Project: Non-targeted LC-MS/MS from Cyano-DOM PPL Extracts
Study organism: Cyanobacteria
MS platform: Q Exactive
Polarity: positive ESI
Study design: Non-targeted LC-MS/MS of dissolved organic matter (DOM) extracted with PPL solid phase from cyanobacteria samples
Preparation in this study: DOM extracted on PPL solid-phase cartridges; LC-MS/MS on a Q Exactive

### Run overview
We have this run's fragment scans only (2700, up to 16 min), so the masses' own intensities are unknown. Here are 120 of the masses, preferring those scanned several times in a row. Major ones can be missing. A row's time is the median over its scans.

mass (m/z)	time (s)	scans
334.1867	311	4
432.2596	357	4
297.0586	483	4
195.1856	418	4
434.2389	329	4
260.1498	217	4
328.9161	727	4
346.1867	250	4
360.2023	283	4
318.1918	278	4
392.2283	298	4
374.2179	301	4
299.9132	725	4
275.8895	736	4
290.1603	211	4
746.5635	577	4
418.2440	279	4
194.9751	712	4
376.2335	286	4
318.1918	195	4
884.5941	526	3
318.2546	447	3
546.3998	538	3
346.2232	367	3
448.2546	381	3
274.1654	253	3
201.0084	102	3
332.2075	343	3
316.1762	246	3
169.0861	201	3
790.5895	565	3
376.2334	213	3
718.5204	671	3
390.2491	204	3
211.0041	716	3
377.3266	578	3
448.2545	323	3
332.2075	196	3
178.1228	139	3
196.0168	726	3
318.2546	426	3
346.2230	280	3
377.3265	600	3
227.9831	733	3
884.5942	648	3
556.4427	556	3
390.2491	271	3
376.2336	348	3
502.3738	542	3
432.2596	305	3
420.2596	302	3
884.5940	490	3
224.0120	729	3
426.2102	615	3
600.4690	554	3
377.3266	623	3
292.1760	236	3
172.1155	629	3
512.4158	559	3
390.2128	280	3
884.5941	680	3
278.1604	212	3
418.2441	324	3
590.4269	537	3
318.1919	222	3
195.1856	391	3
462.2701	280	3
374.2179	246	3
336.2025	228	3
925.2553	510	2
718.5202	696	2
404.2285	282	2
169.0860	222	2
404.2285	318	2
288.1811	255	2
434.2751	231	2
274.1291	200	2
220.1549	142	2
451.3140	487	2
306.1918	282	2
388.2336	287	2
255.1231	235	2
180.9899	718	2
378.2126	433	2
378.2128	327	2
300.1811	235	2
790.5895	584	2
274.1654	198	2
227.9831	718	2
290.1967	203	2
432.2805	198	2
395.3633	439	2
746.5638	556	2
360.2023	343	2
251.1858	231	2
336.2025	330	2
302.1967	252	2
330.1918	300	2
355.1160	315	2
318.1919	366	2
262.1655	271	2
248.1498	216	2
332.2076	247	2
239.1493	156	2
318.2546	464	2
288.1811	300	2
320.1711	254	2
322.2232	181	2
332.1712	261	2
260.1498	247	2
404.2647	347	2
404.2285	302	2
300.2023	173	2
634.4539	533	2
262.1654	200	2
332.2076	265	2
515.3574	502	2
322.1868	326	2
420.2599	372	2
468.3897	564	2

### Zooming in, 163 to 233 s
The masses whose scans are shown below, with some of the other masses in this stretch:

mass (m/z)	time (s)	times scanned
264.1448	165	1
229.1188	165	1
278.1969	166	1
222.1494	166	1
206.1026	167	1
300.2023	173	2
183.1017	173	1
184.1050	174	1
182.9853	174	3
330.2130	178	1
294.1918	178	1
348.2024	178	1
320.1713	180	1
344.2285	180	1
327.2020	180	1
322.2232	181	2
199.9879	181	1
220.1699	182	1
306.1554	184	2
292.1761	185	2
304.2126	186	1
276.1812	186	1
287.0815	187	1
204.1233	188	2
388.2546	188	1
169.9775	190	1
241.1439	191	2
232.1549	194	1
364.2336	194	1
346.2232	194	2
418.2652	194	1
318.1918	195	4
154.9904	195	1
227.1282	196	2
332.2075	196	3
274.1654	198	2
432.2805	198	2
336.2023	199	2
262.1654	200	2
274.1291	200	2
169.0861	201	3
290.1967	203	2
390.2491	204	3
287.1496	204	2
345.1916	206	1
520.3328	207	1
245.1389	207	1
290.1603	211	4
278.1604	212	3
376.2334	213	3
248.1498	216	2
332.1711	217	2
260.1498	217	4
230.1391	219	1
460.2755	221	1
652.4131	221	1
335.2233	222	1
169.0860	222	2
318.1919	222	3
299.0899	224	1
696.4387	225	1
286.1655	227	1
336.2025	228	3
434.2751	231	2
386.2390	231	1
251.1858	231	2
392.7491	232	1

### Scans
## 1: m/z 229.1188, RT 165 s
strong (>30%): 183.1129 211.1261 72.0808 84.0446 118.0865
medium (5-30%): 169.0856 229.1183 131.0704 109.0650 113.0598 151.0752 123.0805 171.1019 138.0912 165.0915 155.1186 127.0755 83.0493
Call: C10H17N2O4+; most likely C10H16N2O4 as [M+H]+. No structure assigned. Class: Carboxylic acids and derivatives.
Possible structures (probability):
Pyroglutamylvaline, CC(C)C(NC(=O)C1CCC(=O)N1)C(=O)O as [M+H]+, p=20%
H-glu-val-oh, CC(C)C(NC(=O)C(N)CCC(=O)O)C(=O)O as [M+H-H2O]+, p=3%
not listed, p=77%
Assigned peaks:
m/z 72.0808 C4H10N+
m/z 83.0493 C5H7O+
m/z 84.0446 C4H6NO+
m/z 109.0650 C7H9O+
m/z 113.0598 C6H9O2+
m/z 118.0865 C5H12NO2+
m/z 123.0805 C8H11O+
m/z 127.0755 C7H11O2+
m/z 131.0704 C6H11O3+ loss of C4H6N2O
m/z 138.0912 C8H12NO+ loss of C2H5NO3
m/z 151.0752 C9H11O2+ loss of CH6N2O2
m/z 155.1186 C8H15N2O+ loss of C2H2O3
m/z 169.0856 C9H13O3+ loss of CH4N2O
m/z 171.1019 C9H15O3+ loss of CH2N2O
m/z 183.1129 C9H15N2O2+ loss of CH2O2
m/z 229.1183 C10H17N2O4+ precursor

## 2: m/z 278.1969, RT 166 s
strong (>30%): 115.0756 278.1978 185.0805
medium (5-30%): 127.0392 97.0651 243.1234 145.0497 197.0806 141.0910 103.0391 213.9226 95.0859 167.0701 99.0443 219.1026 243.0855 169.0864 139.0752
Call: Ion formula probably C13H28NO5+. A better scan would help confirm this.
Assigned peaks:
m/z 95.0859 C7H11+
m/z 97.0651 C6H9O+
m/z 99.0443 C5H7O2+
m/z 103.0391 C4H7O3+
m/z 115.0756 C6H11O2+
m/z 127.0392 C6H7O3+
m/z 139.0752 C8H11O2+
m/z 141.0910 C8H13O2+
m/z 145.0497 C6H9O4+
m/z 278.1978 C13H28NO5+ precursor

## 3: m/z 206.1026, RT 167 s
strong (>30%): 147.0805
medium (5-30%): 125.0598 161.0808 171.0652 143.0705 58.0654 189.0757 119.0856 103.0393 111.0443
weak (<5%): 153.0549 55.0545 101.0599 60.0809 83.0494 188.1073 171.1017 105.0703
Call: C8H16NO5+; most likely C8H12O5 as [M+NH4]+. No structure assigned.

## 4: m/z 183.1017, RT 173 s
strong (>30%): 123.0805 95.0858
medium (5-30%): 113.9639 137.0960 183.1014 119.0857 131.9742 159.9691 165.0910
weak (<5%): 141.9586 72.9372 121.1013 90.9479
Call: C10H15O3+; most likely C10H14O3 as [M+H]+. No structure assigned.
Assigned peaks:
m/z 95.0858 C7H11+ loss of C3H4O3
m/z 119.0857 C9H11+ loss of CH2O2 + H2O
m/z 123.0805 C8H11O+ loss of C2H4O2
m/z 137.0960 C9H13O+ loss of CH2O2
m/z 165.0910 C10H13O2+ loss of H2O
m/z 183.1014 C10H15O3+ precursor

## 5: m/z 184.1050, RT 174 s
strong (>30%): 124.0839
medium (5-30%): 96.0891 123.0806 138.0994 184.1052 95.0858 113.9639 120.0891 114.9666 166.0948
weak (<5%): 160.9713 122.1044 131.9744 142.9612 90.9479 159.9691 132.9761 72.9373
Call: Ion formula C10H15O3+; adduct and structure open. What was isolated is the M+1 isotope of that ion.

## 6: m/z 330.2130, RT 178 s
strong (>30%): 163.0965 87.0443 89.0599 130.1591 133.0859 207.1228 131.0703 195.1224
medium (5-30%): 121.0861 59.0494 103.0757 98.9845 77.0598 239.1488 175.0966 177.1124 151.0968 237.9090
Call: Ion formula probably C13H32NO8+. Class: Organooxygen compounds.
Assigned peaks:
m/z 59.0494 C3H7O+
m/z 77.0598 C3H9O2+
m/z 87.0443 C4H7O2+
m/z 89.0599 C4H9O2+
m/z 103.0757 C5H11O2+
m/z 121.0861 C5H13O3+
m/z 131.0703 C6H11O3+
m/z 151.0968 C6H15O4+
m/z 163.0965 C7H15O4+
m/z 175.0966 C8H15O4+
m/z 177.1124 C8H17O4+
m/z 195.1224 C8H19O5+
m/z 239.1488 C10H23O6+ loss of C3H9NO2

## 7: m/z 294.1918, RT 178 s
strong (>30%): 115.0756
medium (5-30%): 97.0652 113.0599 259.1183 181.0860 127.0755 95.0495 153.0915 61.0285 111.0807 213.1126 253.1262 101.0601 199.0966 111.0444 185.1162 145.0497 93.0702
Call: C13H28NO6+; most likely C13H24O6 as [M+NH4]+. No structure assigned. A better scan would help confirm this.
Assigned peaks:
m/z 61.0285 C2H5O2+
m/z 93.0702 C7H9+
m/z 95.0495 C6H7O+
m/z 97.0652 C6H9O+
m/z 101.0601 C5H9O2+
m/z 111.0444 C6H7O2+
m/z 111.0807 C7H11O+
m/z 113.0599 C6H9O2+
m/z 115.0756 C6H11O2+
m/z 127.0755 C7H11O2+
m/z 145.0497 C6H9O4+
m/z 153.0915 C9H13O2+
m/z 181.0860 C10H13O3+
m/z 199.0966 C10H15O4+
m/z 213.1126 C11H17O4+

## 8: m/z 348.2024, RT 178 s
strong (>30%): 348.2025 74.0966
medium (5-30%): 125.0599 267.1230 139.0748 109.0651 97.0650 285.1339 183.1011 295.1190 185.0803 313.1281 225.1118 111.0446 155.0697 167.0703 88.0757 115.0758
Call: Ranked ion formulas (unconfirmed): C16H30NO7+, score 0.63. Under C16H30NO7+: assigned product ions: 285.1339 C14H21O6+, 267.1230 C14H19O5+, 185.0803 C9H13O4+, 183.1011 C10H15O3+, 167.0703 C9H11O3+, 155.0697 C8H11O3+, 139.0748 C8H11O2+, 125.0599 C7H9O2+, 115.0758 C6H11O2+, 111.0446 C6H7O2+, 109.0651 C7H9O+, 97.0650 C6H9O+.

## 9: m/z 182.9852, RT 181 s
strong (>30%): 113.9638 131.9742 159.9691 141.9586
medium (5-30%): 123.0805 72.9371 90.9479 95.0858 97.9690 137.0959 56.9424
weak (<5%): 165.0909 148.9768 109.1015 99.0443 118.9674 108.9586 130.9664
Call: Likely inorganic or metal-containing ion.

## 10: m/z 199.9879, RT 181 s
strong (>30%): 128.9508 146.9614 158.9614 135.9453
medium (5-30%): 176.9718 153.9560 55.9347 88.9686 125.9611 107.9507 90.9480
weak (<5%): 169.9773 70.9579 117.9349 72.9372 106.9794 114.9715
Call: Likely inorganic or metal-containing ion.

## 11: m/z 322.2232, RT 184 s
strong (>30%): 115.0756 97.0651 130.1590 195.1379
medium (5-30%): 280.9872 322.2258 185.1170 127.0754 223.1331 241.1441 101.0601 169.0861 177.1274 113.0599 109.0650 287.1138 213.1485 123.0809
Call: Ion formula C15H32NO6+; adduct and structure open.
Assigned peaks:
m/z 97.0651 C6H9O+
m/z 101.0601 C5H9O2+
m/z 109.0650 C7H9O+
m/z 113.0599 C6H9O2+
m/z 115.0756 C6H11O2+
m/z 123.0809 C8H11O+
m/z 127.0754 C7H11O2+
m/z 169.0861 C9H13O3+
m/z 177.1274 C12H17O+
m/z 195.1379 C12H19O2+
m/z 213.1485 C12H21O3+
m/z 223.1331 C13H19O3+
m/z 241.1441 C13H21O4+
m/z 322.2258 C15H32NO6+ precursor

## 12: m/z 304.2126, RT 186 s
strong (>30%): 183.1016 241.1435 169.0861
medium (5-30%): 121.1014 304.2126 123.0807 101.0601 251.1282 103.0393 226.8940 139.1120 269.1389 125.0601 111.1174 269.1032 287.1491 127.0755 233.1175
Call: Ion formula C15H30NO5+; adduct and structure open. Another ion of the same compound would help confirm this.

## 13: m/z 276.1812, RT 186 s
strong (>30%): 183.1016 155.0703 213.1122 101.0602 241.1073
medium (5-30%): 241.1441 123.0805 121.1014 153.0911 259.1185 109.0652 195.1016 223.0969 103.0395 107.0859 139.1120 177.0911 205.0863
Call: Ion formula probably C13H26NO5+.
Assigned peaks:
m/z 101.0602 C5H9O2+
m/z 103.0395 C4H7O3+
m/z 107.0859 C8H11+
m/z 109.0652 C7H9O+
m/z 121.1014 C9H13+
m/z 123.0805 C8H11O+
m/z 139.1120 C9H15O+
m/z 177.0911 C11H13O2+
m/z 183.1016 C10H15O3+
m/z 195.1016 C11H15O3+
m/z 213.1122 C11H17O4+
m/z 241.1441 C13H21O4+ loss of H2O + NH3

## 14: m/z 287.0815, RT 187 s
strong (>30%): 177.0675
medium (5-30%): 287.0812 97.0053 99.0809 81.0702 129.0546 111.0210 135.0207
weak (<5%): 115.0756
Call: Likely CCC1(COP(C)(=O)OC)COP(C)(=O)OC1 (C9H20O6P2, [M+H]+). Class: Organooxygen compounds.
Possible structures for C9H20O6P2 [M+H]+ (probability):
CCC1(COP(C)(=O)OC)COP(C)(=O)OC1, p=77%
not listed, p=23%
Assigned peaks:
m/z 81.0702 C6H9+
m/z 97.0053 CH6O3P+
m/z 99.0809 C6H11O+
m/z 111.0210 C2H8O3P+
m/z 129.0546 C6H9O3+
m/z 135.0207 C4H8O3P+
m/z 177.0675 C7H14O3P+
m/z 287.0812 C9H21O6P2+ precursor

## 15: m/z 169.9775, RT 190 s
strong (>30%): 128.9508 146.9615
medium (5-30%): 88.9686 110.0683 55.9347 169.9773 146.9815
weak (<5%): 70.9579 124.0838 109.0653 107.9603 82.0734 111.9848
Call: Likely inorganic or metal-containing ion.

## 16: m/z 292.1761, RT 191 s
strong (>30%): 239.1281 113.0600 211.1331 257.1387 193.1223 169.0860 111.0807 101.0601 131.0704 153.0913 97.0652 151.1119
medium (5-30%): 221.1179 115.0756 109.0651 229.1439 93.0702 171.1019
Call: C13H26NO6+; most likely C13H22O6 as [M+NH4]+. No structure assigned.
Assigned peaks:
m/z 93.0702 C7H9+
m/z 97.0652 C6H9O+
m/z 101.0601 C5H9O2+
m/z 109.0651 C7H9O+
m/z 111.0807 C7H11O+
m/z 113.0600 C6H9O2+
m/z 115.0756 C6H11O2+
m/z 131.0704 C6H11O3+
m/z 151.1119 C10H15O+
m/z 153.0913 C9H13O2+
m/z 171.1019 C9H15O3+
m/z 193.1223 C12H17O2+
m/z 211.1331 C12H19O3+
m/z 221.1179 C13H17O3+
m/z 229.1439 C12H21O4+ loss of CH5NO2
m/z 239.1281 C13H19O4+ loss of 2 H2O + NH3
m/z 257.1387 C13H21O5+ loss of H2O + NH3

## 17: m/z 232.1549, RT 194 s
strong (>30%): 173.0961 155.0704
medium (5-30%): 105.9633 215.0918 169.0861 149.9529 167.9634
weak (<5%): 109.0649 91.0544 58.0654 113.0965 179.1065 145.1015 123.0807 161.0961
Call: C11H22NO4+; most likely C11H18O4 as [M+NH4]+. No structure assigned. Some main peaks are unassigned, so the spectrum may be mixed.

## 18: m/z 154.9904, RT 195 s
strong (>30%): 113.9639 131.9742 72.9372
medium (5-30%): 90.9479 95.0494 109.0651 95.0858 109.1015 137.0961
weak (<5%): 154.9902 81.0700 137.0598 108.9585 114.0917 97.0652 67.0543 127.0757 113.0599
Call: Reads as iron adduct ion (FeC4H7N2O+).

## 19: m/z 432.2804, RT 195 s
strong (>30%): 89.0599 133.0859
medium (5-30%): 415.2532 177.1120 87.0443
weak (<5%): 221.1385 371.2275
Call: Likely Nonaethylene glycol, OCCOCCOCCOCCOCCOCCOCCOCCOCCO (C18H38O10, [M+NH4]+). Class: Organooxygen compounds.
Possible structures for C18H38O10 [M+NH4]+ (probability):
Nonaethylene glycol, OCCOCCOCCOCCOCCOCCOCCOCCOCCO, p=88%
not listed, p=12%
Assigned peaks:
m/z 87.0443 C4H7O2+
m/z 89.0599 C4H9O2+
m/z 177.1120 C8H17O4+
m/z 415.2532 C18H39O10+ loss of NH3

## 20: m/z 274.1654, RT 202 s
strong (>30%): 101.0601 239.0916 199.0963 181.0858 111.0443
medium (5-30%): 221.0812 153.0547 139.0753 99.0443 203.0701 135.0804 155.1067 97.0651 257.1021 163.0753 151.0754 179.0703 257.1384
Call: Ion formula probably C13H24NO5+.
Assigned peaks:
m/z 97.0651 C6H9O+
m/z 99.0443 C5H7O2+
m/z 101.0601 C5H9O2+
m/z 111.0443 C6H7O2+
m/z 135.0804 C9H11O+
m/z 139.0753 C8H11O2+
m/z 155.1067 C9H15O2+
m/z 163.0753 C10H11O2+
m/z 179.0703 C10H11O3+
m/z 181.0858 C10H13O3+
m/z 199.0963 C10H15O4+ loss of C3H9NO
m/z 257.1384 C13H21O5+ loss of NH3

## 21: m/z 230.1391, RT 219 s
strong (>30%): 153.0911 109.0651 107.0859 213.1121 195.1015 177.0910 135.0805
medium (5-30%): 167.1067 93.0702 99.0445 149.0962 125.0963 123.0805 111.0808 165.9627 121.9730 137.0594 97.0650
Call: Ion formula C11H20NO4+; adduct and structure open.
Assigned peaks:
m/z 93.0702 C7H9+
m/z 97.0650 C6H9O+
m/z 99.0445 C5H7O2+
m/z 107.0859 C8H11+
m/z 109.0651 C7H9O+
m/z 111.0808 C7H11O+
m/z 123.0805 C8H11O+
m/z 125.0963 C8H13O+
m/z 135.0805 C9H11O+
m/z 137.0594 C8H9O2+
m/z 149.0962 C10H13O+
m/z 153.0911 C9H13O2+ loss of C2H7NO2
m/z 167.1067 C10H15O2+ loss of CH5NO2
m/z 177.0910 C11H13O2+ loss of 2 H2O + NH3
m/z 195.1015 C11H15O3+ loss of H2O + NH3
m/z 213.1121 C11H17O4+ loss of NH3

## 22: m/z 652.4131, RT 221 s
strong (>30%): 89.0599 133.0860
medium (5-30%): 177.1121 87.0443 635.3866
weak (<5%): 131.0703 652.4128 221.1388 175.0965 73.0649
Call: Level 3: C28H58O15 | [M+NH4]+ | HO-PEG14-OH or isomer | OCCOCCOCCOCCOCCOCCOCCOCCOCCOCCOCCOCCOCCOCCO.
Assigned peaks:
m/z 73.0649 C4H9O+
m/z 87.0443 C4H7O2+
m/z 89.0599 C4H9O2+
m/z 131.0703 C6H11O3+
m/z 175.0965 C8H15O4+
m/z 177.1121 C8H17O4+
m/z 221.1388 C10H21O5+
m/z 635.3866 C28H59O15+ loss of NH3
m/z 652.4128 C28H62NO15+ precursor

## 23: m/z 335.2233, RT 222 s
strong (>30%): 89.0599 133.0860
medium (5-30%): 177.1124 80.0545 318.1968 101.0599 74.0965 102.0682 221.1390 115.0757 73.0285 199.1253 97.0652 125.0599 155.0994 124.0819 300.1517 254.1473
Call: C20H31O4+; most likely C20H30O4 as [M+H]+. No structure assigned.
Assigned peaks:
m/z 73.0285 C3H5O2+
m/z 97.0652 C6H9O+
m/z 101.0599 C5H9O2+
m/z 115.0757 C6H11O2+
m/z 125.0599 C7H9O2+

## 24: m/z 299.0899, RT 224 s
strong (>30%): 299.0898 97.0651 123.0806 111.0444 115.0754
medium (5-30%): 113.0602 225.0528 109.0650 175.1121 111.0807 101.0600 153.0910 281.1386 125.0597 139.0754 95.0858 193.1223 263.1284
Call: C12H20KO6+; most likely C12H20O6 as [M+K]+. No structure assigned. Another ion of the same compound would help confirm this.
Assigned peaks:
m/z 95.0858 C7H11+
m/z 97.0651 C6H9O+
m/z 101.0600 C5H9O2+
m/z 109.0650 C7H9O+
m/z 111.0444 C6H7O2+
m/z 111.0807 C7H11O+
m/z 113.0602 C6H9O2+
m/z 115.0754 C6H11O2+
m/z 123.0806 C8H11O+
m/z 125.0597 C7H9O2+
m/z 139.0754 C8H11O2+
m/z 153.0910 C9H13O2+
m/z 225.0528 C9H14KO4+ loss of C3H6O2
m/z 299.0898 C12H20KO6+ precursor

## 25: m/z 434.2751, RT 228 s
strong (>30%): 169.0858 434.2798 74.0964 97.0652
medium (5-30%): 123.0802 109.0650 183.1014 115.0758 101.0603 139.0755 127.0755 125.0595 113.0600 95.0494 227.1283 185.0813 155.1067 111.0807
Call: Ion formula C21H40NO8+; adduct and structure open.
Assigned peaks:
m/z 95.0494 C6H7O+
m/z 97.0652 C6H9O+
m/z 101.0603 C5H9O2+
m/z 109.0650 C7H9O+
m/z 111.0807 C7H11O+
m/z 113.0600 C6H9O2+
m/z 115.0758 C6H11O2+
m/z 123.0802 C8H11O+
m/z 125.0595 C7H9O2+
m/z 127.0755 C7H11O2+
m/z 139.0755 C8H11O2+
m/z 155.1067 C9H15O2+
m/z 169.0858 C9H13O3+
m/z 183.1014 C10H15O3+
m/z 185.0813 C9H13O4+
m/z 227.1283 C12H19O4+
m/z 434.2798 C21H40NO8+ precursor

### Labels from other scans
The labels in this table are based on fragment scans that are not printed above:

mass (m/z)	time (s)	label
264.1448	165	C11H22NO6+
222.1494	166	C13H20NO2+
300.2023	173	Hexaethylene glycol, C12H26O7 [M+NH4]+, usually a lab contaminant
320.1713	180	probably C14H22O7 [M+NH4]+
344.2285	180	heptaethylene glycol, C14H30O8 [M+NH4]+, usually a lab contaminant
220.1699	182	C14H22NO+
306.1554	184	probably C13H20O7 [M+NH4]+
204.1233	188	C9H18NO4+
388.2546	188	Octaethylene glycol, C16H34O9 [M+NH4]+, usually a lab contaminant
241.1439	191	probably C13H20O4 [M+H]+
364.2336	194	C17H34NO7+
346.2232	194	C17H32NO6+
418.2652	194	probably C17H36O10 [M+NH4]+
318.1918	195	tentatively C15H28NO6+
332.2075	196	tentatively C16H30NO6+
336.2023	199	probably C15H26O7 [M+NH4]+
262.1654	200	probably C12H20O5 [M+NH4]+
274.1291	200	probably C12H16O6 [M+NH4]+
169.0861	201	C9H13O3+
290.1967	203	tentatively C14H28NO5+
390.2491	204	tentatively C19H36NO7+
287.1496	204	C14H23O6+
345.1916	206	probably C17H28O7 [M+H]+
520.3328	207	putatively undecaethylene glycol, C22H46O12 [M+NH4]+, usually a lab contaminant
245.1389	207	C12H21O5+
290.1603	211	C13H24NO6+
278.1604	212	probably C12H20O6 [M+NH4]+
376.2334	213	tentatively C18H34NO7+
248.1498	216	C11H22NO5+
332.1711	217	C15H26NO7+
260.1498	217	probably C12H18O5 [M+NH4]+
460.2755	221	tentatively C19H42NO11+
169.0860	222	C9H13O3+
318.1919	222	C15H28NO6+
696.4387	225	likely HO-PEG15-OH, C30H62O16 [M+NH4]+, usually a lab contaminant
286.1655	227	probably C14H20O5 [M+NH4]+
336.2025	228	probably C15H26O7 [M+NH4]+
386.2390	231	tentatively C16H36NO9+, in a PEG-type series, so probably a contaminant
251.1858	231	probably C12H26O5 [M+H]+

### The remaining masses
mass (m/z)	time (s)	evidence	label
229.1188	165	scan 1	probably C10H16N2O4 [M+H]+
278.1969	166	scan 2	tentatively C13H28NO5+
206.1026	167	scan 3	probably C8H12O5 [M+NH4]+
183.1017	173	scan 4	probably C10H14O3 [M+H]+
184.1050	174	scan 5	perhaps an isotope peak of C10H15O3+
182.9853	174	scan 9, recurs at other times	probably an inorganic or metal-containing ion (perhaps background, or a peak's tail)
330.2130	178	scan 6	tentatively C13H32NO8+
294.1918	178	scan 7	probably C13H24O6 [M+NH4]+
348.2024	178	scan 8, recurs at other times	not assigned (perhaps background, or a peak's tail)
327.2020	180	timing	probably [M+H]+ of the molecule that gives 344.2285 (heptaethylene glycol), usually a lab contaminant
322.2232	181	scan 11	C15H32NO6+
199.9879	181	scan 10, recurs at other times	probably an inorganic or metal-containing ion (perhaps background, or a peak's tail)
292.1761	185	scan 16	probably C13H22O6 [M+NH4]+
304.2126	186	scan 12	probably C15H30NO5+
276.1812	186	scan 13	tentatively C13H26NO5+
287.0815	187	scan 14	likely CCC1(COP(C)(=O)OC)COP(C)(=O)OC1, C9H20O6P2 [M+H]+, usually a lab contaminant
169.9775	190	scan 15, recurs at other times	probably an inorganic or metal-containing ion (perhaps background, or a peak's tail)
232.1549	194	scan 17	probably C11H18O4 [M+NH4]+ (the spectrum may be mixed)
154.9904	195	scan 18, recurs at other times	probably an iron adduct ion (perhaps background, or a peak's tail)
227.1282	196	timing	probably [M+H-H2O]+ of the molecule that gives 262.1654 (C12H20O5)
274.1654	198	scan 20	tentatively C13H24NO5+
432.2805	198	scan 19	likely Nonaethylene glycol, C18H38O10 [M+NH4]+, usually a lab contaminant
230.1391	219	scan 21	C11H20NO4+
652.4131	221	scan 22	tentatively HO-PEG14-OH or an isomer, C28H58O15 [M+NH4]+, usually a lab contaminant
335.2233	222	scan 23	probably C20H30O4 [M+H]+, in a PEG-type series, so probably a contaminant
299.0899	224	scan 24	probably C12H20O6 [M+K]+
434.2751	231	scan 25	C21H40NO8+
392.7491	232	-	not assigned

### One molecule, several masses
- At 180 s, 2 masses probably come from one molecule, heptaethylene glycol (C14H30O8), usually a lab contaminant: 344.2285 [M+NH4]+ and 327.2020 [M+H]+.
- At 200 s, 2 masses probably come from one molecule, C12H20O5: 262.1654 [M+NH4]+ and 227.1282 [M+H-H2O]+.